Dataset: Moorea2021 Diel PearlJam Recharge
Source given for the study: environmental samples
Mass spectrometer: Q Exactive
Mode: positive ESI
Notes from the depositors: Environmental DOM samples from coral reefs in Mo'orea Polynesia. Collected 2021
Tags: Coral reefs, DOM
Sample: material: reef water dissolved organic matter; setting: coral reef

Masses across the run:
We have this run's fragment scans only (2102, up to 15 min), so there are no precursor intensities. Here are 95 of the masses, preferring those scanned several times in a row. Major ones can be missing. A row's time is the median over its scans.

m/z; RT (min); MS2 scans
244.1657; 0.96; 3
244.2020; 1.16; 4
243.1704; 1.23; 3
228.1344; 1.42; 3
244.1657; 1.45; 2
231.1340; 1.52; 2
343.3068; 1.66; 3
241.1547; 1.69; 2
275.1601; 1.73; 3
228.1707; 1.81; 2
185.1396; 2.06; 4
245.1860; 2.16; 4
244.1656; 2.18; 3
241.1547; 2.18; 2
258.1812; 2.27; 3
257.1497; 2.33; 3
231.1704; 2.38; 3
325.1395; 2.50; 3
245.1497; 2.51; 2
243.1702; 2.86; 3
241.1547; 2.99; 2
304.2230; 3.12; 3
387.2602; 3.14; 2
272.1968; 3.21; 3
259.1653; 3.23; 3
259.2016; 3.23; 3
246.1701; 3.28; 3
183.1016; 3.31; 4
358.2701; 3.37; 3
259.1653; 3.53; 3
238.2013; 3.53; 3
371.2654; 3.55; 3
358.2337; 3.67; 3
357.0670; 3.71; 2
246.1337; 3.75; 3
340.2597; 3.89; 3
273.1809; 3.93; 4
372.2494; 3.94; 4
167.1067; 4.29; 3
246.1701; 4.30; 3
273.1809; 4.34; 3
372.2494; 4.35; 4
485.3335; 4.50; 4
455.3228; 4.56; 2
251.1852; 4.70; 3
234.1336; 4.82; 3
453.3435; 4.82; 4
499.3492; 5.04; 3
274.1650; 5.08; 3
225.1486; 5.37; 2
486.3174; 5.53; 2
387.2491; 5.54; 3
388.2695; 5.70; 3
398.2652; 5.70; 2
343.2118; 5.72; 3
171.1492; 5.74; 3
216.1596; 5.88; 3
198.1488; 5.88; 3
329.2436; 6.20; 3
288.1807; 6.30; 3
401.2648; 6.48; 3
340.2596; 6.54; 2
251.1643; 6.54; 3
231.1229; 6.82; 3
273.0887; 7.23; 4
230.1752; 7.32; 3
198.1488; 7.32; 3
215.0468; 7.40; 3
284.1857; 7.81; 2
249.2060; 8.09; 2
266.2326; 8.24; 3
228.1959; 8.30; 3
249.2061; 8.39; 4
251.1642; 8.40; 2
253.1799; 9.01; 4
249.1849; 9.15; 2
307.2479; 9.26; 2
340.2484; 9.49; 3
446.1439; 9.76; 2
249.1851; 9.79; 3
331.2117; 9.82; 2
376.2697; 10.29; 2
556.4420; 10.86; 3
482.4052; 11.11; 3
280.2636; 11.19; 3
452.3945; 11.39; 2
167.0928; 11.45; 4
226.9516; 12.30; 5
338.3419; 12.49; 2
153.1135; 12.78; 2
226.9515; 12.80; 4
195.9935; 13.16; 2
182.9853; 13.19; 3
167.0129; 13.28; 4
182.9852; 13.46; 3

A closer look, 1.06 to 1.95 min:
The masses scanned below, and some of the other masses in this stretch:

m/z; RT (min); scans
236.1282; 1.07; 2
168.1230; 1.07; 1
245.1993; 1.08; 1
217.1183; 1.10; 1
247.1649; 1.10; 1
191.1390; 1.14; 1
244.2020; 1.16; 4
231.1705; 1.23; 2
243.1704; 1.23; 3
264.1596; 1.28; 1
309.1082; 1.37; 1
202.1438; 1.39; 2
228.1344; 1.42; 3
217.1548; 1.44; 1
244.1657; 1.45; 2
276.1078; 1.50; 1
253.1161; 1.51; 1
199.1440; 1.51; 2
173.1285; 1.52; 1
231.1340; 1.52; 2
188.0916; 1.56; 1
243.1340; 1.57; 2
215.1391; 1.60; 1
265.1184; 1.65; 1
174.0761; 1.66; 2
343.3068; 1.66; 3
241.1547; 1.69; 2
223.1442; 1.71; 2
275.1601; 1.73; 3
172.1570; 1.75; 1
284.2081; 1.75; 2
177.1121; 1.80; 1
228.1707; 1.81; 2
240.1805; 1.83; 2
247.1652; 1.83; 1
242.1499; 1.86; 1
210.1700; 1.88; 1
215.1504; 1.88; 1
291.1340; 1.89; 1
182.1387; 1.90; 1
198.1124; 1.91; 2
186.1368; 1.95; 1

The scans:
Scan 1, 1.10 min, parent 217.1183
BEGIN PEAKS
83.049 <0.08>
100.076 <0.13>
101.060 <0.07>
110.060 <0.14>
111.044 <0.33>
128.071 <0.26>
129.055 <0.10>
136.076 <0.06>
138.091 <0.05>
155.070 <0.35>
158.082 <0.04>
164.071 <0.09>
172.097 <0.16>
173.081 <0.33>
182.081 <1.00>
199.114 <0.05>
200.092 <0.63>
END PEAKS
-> Composition C9H17N2O4+; not identified further. Confidence 1.00.
Annotated peaks: 83.049 C5H7O+; 100.076 C5H10NO+; 101.060 C5H9O2+; 110.060 C6H8NO+; 111.044 C6H7O2+; 128.071 C6H10NO2+; 129.055 C6H9O3+; 136.076 C8H10NO+; 138.091 C8H12NO+; 155.070 C8H11O3+; 158.082 C7H12NO3+; 164.071 C9H10NO2+; 172.097 C8H14NO3+; 173.081 C8H13O4+; 182.081 C9H12NO3+; 200.092 C9H14NO4+

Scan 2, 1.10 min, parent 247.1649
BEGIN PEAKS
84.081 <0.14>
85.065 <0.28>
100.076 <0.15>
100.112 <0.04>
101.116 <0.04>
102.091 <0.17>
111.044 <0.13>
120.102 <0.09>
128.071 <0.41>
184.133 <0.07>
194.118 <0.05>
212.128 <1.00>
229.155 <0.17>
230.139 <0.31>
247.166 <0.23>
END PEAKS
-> Composition C11H23N2O4+; not identified further. Confidence 1.00.
Annotated peaks: 84.081 C5H10N+; 85.065 C5H9O+; 100.076 C5H10NO+; 100.112 C6H14N+; 102.091 C5H12NO+; 111.044 C6H7O2+; 120.102 C5H14NO2+; 128.071 C6H10NO2+; 184.133 C10H18NO2+; 194.118 C11H16NO2+; 212.128 C11H18NO3+; 229.155 C11H21N2O3+; 230.139 C11H20NO4+; 247.166 precursor

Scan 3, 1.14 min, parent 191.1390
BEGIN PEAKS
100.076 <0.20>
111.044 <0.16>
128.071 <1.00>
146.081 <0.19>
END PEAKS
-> Composition C8H19N2O3+; not identified further. Confidence 1.00.
Annotated peaks: 100.076 C5H10NO+; 128.071 C6H10NO2+; 146.081 C6H12NO3+

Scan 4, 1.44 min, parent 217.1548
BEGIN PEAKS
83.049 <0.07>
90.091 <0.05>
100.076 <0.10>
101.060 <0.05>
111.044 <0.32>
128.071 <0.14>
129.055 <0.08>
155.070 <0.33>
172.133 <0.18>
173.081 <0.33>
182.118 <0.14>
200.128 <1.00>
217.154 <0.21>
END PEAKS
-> Composition C10H21N2O3+; not identified further. Confidence 0.94.
Annotated peaks: 83.049 C5H7O+; 90.091 C4H12NO+; 100.076 C5H10NO+; 101.060 C5H9O2+; 111.044 C6H7O2+; 128.071 C6H10NO2+; 129.055 C6H9O3+; 172.133 C9H18NO2+; 182.118 C10H16NO2+; 200.128 C10H18NO3+; 217.154 precursor

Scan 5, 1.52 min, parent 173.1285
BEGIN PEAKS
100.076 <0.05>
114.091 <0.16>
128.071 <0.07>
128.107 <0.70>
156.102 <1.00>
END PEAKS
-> Ion C8H17N2O2+, likely [M+H]+ of C8H16N2O2; structure open. Confidence 0.90.
Annotated peaks: 100.076 C5H10NO+; 114.091 C6H12NO+; 128.071 C6H10NO2+; 128.107 C7H14NO+; 156.102 C8H14NO2+

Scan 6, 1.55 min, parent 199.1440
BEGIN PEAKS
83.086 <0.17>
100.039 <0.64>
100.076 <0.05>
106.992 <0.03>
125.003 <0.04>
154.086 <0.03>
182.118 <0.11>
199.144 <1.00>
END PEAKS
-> Composition C10H19N2O2+; not identified further. Confidence 1.00.
Annotated peaks: 83.086 C6H11+; 100.039 C4H6NO2+; 100.076 C5H10NO+; 154.086 C8H12NO2+; 182.118 C10H16NO2+; 199.144 precursor

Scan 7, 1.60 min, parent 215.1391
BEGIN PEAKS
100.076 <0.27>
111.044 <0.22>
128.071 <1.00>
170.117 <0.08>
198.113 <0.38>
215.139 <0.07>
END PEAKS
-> Ion C10H19N2O3+, likely [M+H]+ of C10H18N2O3; structure open. Confidence 0.85.
Annotated peaks: 100.076 C5H10NO+; 111.044 C6H7O2+; 128.071 C6H10NO2+; 170.117 C9H16NO2+; 198.113 C10H16NO3+; 215.139 precursor

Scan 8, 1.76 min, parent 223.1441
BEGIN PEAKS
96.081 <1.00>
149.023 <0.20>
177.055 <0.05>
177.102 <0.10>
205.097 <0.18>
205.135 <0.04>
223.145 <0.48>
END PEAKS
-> Composition C12H19N2O2+; not identified further. Confidence 0.98.
Annotated peaks: 96.081 C6H10N+; 177.102 C10H13N2O+; 223.145 precursor

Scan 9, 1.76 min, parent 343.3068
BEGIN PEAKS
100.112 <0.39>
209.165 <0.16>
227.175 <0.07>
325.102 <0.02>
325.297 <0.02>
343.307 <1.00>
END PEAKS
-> Tentatively N,N'-bis(6-aminohexyl)hexanediamide, NCCCCCCNC(=O)CCCCC(=O)NCCCCCCN (C18H38N4O2, [M+H]+). Confidence 0.58.
Possible structures for C18H38N4O2 [M+H]+ (probability): N,N'-bis(6-aminohexyl)hexanediamide, NCCCCCCNC(=O)CCCCC(=O)NCCCCCCN: 0.58; not listed: 0.42
Annotated peaks: 100.112 C6H14N+; 227.175 C12H23N2O2+; 325.297 C18H37N4O+; 343.307 precursor

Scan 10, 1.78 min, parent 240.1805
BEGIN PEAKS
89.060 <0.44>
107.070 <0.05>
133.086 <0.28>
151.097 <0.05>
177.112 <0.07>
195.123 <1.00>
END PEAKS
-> [M+NH4]+ of C10H22O5, probably 3,6,9,12-Tetraoxatetradecan-1-ol, CCOCCOCCOCCOCCO. Confidence 0.73.
Possible structures for C10H22O5 [M+NH4]+ (probability): 3,6,9,12-Tetraoxatetradecan-1-ol, CCOCCOCCOCCOCCO: 0.73; not listed: 0.27
Annotated peaks: 89.060 C4H9O2+; 107.070 C4H11O3+; 151.097 C6H15O4+; 177.112 C8H17O4+; 195.123 C8H19O5+

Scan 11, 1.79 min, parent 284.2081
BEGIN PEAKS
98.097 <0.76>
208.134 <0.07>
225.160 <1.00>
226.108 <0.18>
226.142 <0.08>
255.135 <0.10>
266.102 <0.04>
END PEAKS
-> Low-mass fragments fit 98.097 C6H12N+.

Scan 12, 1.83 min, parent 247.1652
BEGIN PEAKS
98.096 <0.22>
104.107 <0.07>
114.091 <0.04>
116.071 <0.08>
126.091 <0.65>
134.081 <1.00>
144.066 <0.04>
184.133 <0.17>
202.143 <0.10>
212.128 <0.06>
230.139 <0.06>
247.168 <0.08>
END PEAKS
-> Ion formula probably C11H23N2O4+. Confidence 0.87.
Annotated peaks: 98.096 C6H12N+; 104.107 C5H14NO+; 114.091 C6H12NO+; 116.071 C5H10NO2+; 126.091 C7H12NO+; 134.081 C5H12NO3+; 144.066 C6H10NO3+; 184.133 C10H18NO2+; 202.143 C10H20NO3+; 212.128 C11H18NO3+; 230.139 C11H20NO4+; 247.168 precursor

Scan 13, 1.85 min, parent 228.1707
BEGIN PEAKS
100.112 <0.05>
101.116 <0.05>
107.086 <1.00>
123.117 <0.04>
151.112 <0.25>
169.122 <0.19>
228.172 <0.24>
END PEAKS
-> Formula candidates: C11H22N3O2+, score 0.84. Under C11H22N3O2+: fragments: 169.122 C10H17O2+, 151.112 C10H15O+, 123.117 C9H15+, 107.086 C8H11+, 100.112 C6H14N+.

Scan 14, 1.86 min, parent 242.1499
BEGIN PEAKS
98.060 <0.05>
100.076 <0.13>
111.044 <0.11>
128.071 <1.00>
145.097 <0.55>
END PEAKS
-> Ion formula probably C11H20N3O3+. Another ion of the same compound would help confirm this. Confidence 0.86.
Annotated peaks: 98.060 C5H8NO+; 100.076 C5H10NO+; 111.044 C6H7O2+; 128.071 C6H10NO2+; 145.097 C6H13N2O2+

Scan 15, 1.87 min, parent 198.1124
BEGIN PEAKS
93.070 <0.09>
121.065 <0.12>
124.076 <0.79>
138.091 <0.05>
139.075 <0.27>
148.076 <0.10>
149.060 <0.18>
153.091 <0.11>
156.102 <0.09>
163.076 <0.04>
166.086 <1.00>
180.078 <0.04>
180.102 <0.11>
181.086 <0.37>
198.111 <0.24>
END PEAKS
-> Composition C10H16NO3+; not identified further. Confidence 1.00.
Annotated peaks: 93.070 C7H9+; 121.065 C8H9O+; 124.076 C7H10NO+; 138.091 C8H12NO+; 139.075 C8H11O2+; 148.076 C9H10NO+; 149.060 C9H9O2+; 153.091 C9H13O2+; 156.102 C8H14NO2+; 163.076 C10H11O2+; 166.086 C9H12NO2+; 180.102 C10H14NO2+; 181.086 C10H13O3+; 198.111 precursor

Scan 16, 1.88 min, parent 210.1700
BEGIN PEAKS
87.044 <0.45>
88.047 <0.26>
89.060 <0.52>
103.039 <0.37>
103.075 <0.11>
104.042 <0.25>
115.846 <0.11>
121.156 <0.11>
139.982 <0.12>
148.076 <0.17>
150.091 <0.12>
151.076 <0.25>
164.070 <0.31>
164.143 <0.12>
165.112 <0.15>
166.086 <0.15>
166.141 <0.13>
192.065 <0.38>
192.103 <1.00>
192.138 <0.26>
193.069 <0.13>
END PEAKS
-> Mass differences fit C2H7N to 165.112. Low-mass fragments fit 165.112 C7H17O4+.

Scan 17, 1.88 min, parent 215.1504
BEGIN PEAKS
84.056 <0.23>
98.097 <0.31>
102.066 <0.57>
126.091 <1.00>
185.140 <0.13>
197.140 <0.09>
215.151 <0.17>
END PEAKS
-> Ion C9H19N4O2+, likely [M+H]+ of C9H18N4O2; structure open. Confidence 0.79.
Annotated peaks: 84.056 C3H6N3+; 98.097 C6H12N+; 102.066 C3H8N3O+; 126.091 C7H12NO+; 185.140 C8H17N4O+; 197.140 C9H17N4O+; 215.151 precursor

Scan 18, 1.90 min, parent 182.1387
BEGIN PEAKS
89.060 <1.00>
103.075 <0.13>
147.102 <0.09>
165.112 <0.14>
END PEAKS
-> Tentatively Triethylene glycol monomethyl ether, COCCOCCOCCO (C7H16O4, [M+NH4]+). Confidence 0.56.
Possible structures for C7H16O4 [M+NH4]+ (probability): Triethylene glycol monomethyl ether, COCCOCCOCCO: 0.56; 1-[2-(2-hydroxyethoxy)ethoxy]propan-2-ol, CC(O)COCCOCCO: 0.13; 3-[2-(2-hydroxyethoxy)ethoxy]propan-1-ol, OCCCOCCOCCO: 0.06; not listed: 0.25
Annotated peaks: 89.060 C4H9O2+; 103.075 C5H11O2+; 147.102 C7H15O3+; 165.112 C7H17O4+

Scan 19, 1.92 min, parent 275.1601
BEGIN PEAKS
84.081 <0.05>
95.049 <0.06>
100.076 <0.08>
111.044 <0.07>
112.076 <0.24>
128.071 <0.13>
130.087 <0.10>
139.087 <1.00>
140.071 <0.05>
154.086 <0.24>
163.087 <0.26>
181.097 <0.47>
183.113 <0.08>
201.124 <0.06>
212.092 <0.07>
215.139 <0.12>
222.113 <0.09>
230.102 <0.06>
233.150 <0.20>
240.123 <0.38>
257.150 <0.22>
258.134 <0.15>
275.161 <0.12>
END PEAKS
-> Composition C12H23N2O5+; not identified further. Confidence 0.95.
Annotated peaks: 84.081 C5H10N+; 95.049 C6H7O+; 100.076 C5H10NO+; 111.044 C6H7O2+; 112.076 C6H10NO+; 128.071 C6H10NO2+; 130.087 C6H12NO2+; 139.087 C7H11N2O+; 140.071 C7H10NO2+; 154.086 C8H12NO2+; 163.087 C9H11N2O+; 181.097 C9H13N2O2+; 183.113 C9H15N2O2+; 201.124 C9H17N2O3+; 212.092 C10H14NO4+; 215.139 C10H19N2O3+; 222.113 C12H16NO3+; 230.102 C10H16NO5+; 233.150 C10H21N2O4+; 240.123 C12H18NO4+; 257.150 C12H21N2O4+; 258.134 C12H20NO5+; 275.161 precursor

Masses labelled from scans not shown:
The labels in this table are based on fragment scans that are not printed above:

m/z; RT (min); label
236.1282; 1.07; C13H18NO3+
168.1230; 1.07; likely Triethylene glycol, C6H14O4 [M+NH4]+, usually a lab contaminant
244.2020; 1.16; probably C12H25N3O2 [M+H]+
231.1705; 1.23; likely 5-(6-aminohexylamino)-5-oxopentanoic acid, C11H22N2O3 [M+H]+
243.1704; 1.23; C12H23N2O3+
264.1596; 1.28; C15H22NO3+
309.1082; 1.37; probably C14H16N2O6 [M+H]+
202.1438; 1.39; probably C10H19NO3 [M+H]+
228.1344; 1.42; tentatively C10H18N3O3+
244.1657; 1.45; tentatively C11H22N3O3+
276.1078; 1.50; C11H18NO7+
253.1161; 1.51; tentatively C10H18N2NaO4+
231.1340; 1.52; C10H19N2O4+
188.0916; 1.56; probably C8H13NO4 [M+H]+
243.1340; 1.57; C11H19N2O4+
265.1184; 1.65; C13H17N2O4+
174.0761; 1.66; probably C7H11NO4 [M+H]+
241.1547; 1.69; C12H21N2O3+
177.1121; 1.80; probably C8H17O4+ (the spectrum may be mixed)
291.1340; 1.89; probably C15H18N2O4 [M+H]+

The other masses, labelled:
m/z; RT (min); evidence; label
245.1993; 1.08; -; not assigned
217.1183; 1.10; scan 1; C9H17N2O4+
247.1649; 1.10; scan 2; C11H23N2O4+
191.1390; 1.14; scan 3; C8H19N2O3+
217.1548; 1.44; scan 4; C10H21N2O3+
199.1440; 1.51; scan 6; C10H19N2O2+
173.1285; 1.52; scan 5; probably C8H16N2O2 [M+H]+
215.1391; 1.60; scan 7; probably C10H18N2O3 [M+H]+
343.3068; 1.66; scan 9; tentatively N,N'-bis(6-aminohexyl)hexanediamide, C18H38N4O2 [M+H]+, usually a lab contaminant
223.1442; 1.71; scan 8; C12H19N2O2+
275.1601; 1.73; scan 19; C12H23N2O5+
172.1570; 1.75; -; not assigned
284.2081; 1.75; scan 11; not assigned
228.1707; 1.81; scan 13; not assigned
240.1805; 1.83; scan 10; likely 3,6,9,12-Tetraoxatetradecan-1-ol, C10H22O5 [M+NH4]+, usually a lab contaminant
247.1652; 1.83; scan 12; tentatively C11H23N2O4+
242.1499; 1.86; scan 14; tentatively C11H20N3O3+
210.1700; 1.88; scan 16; not assigned
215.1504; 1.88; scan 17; probably C9H18N4O2 [M+H]+
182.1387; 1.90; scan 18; tentatively Triethylene glycol monomethyl ether, C7H16O4 [M+NH4]+, usually a lab contaminant
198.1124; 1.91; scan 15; C10H16NO3+
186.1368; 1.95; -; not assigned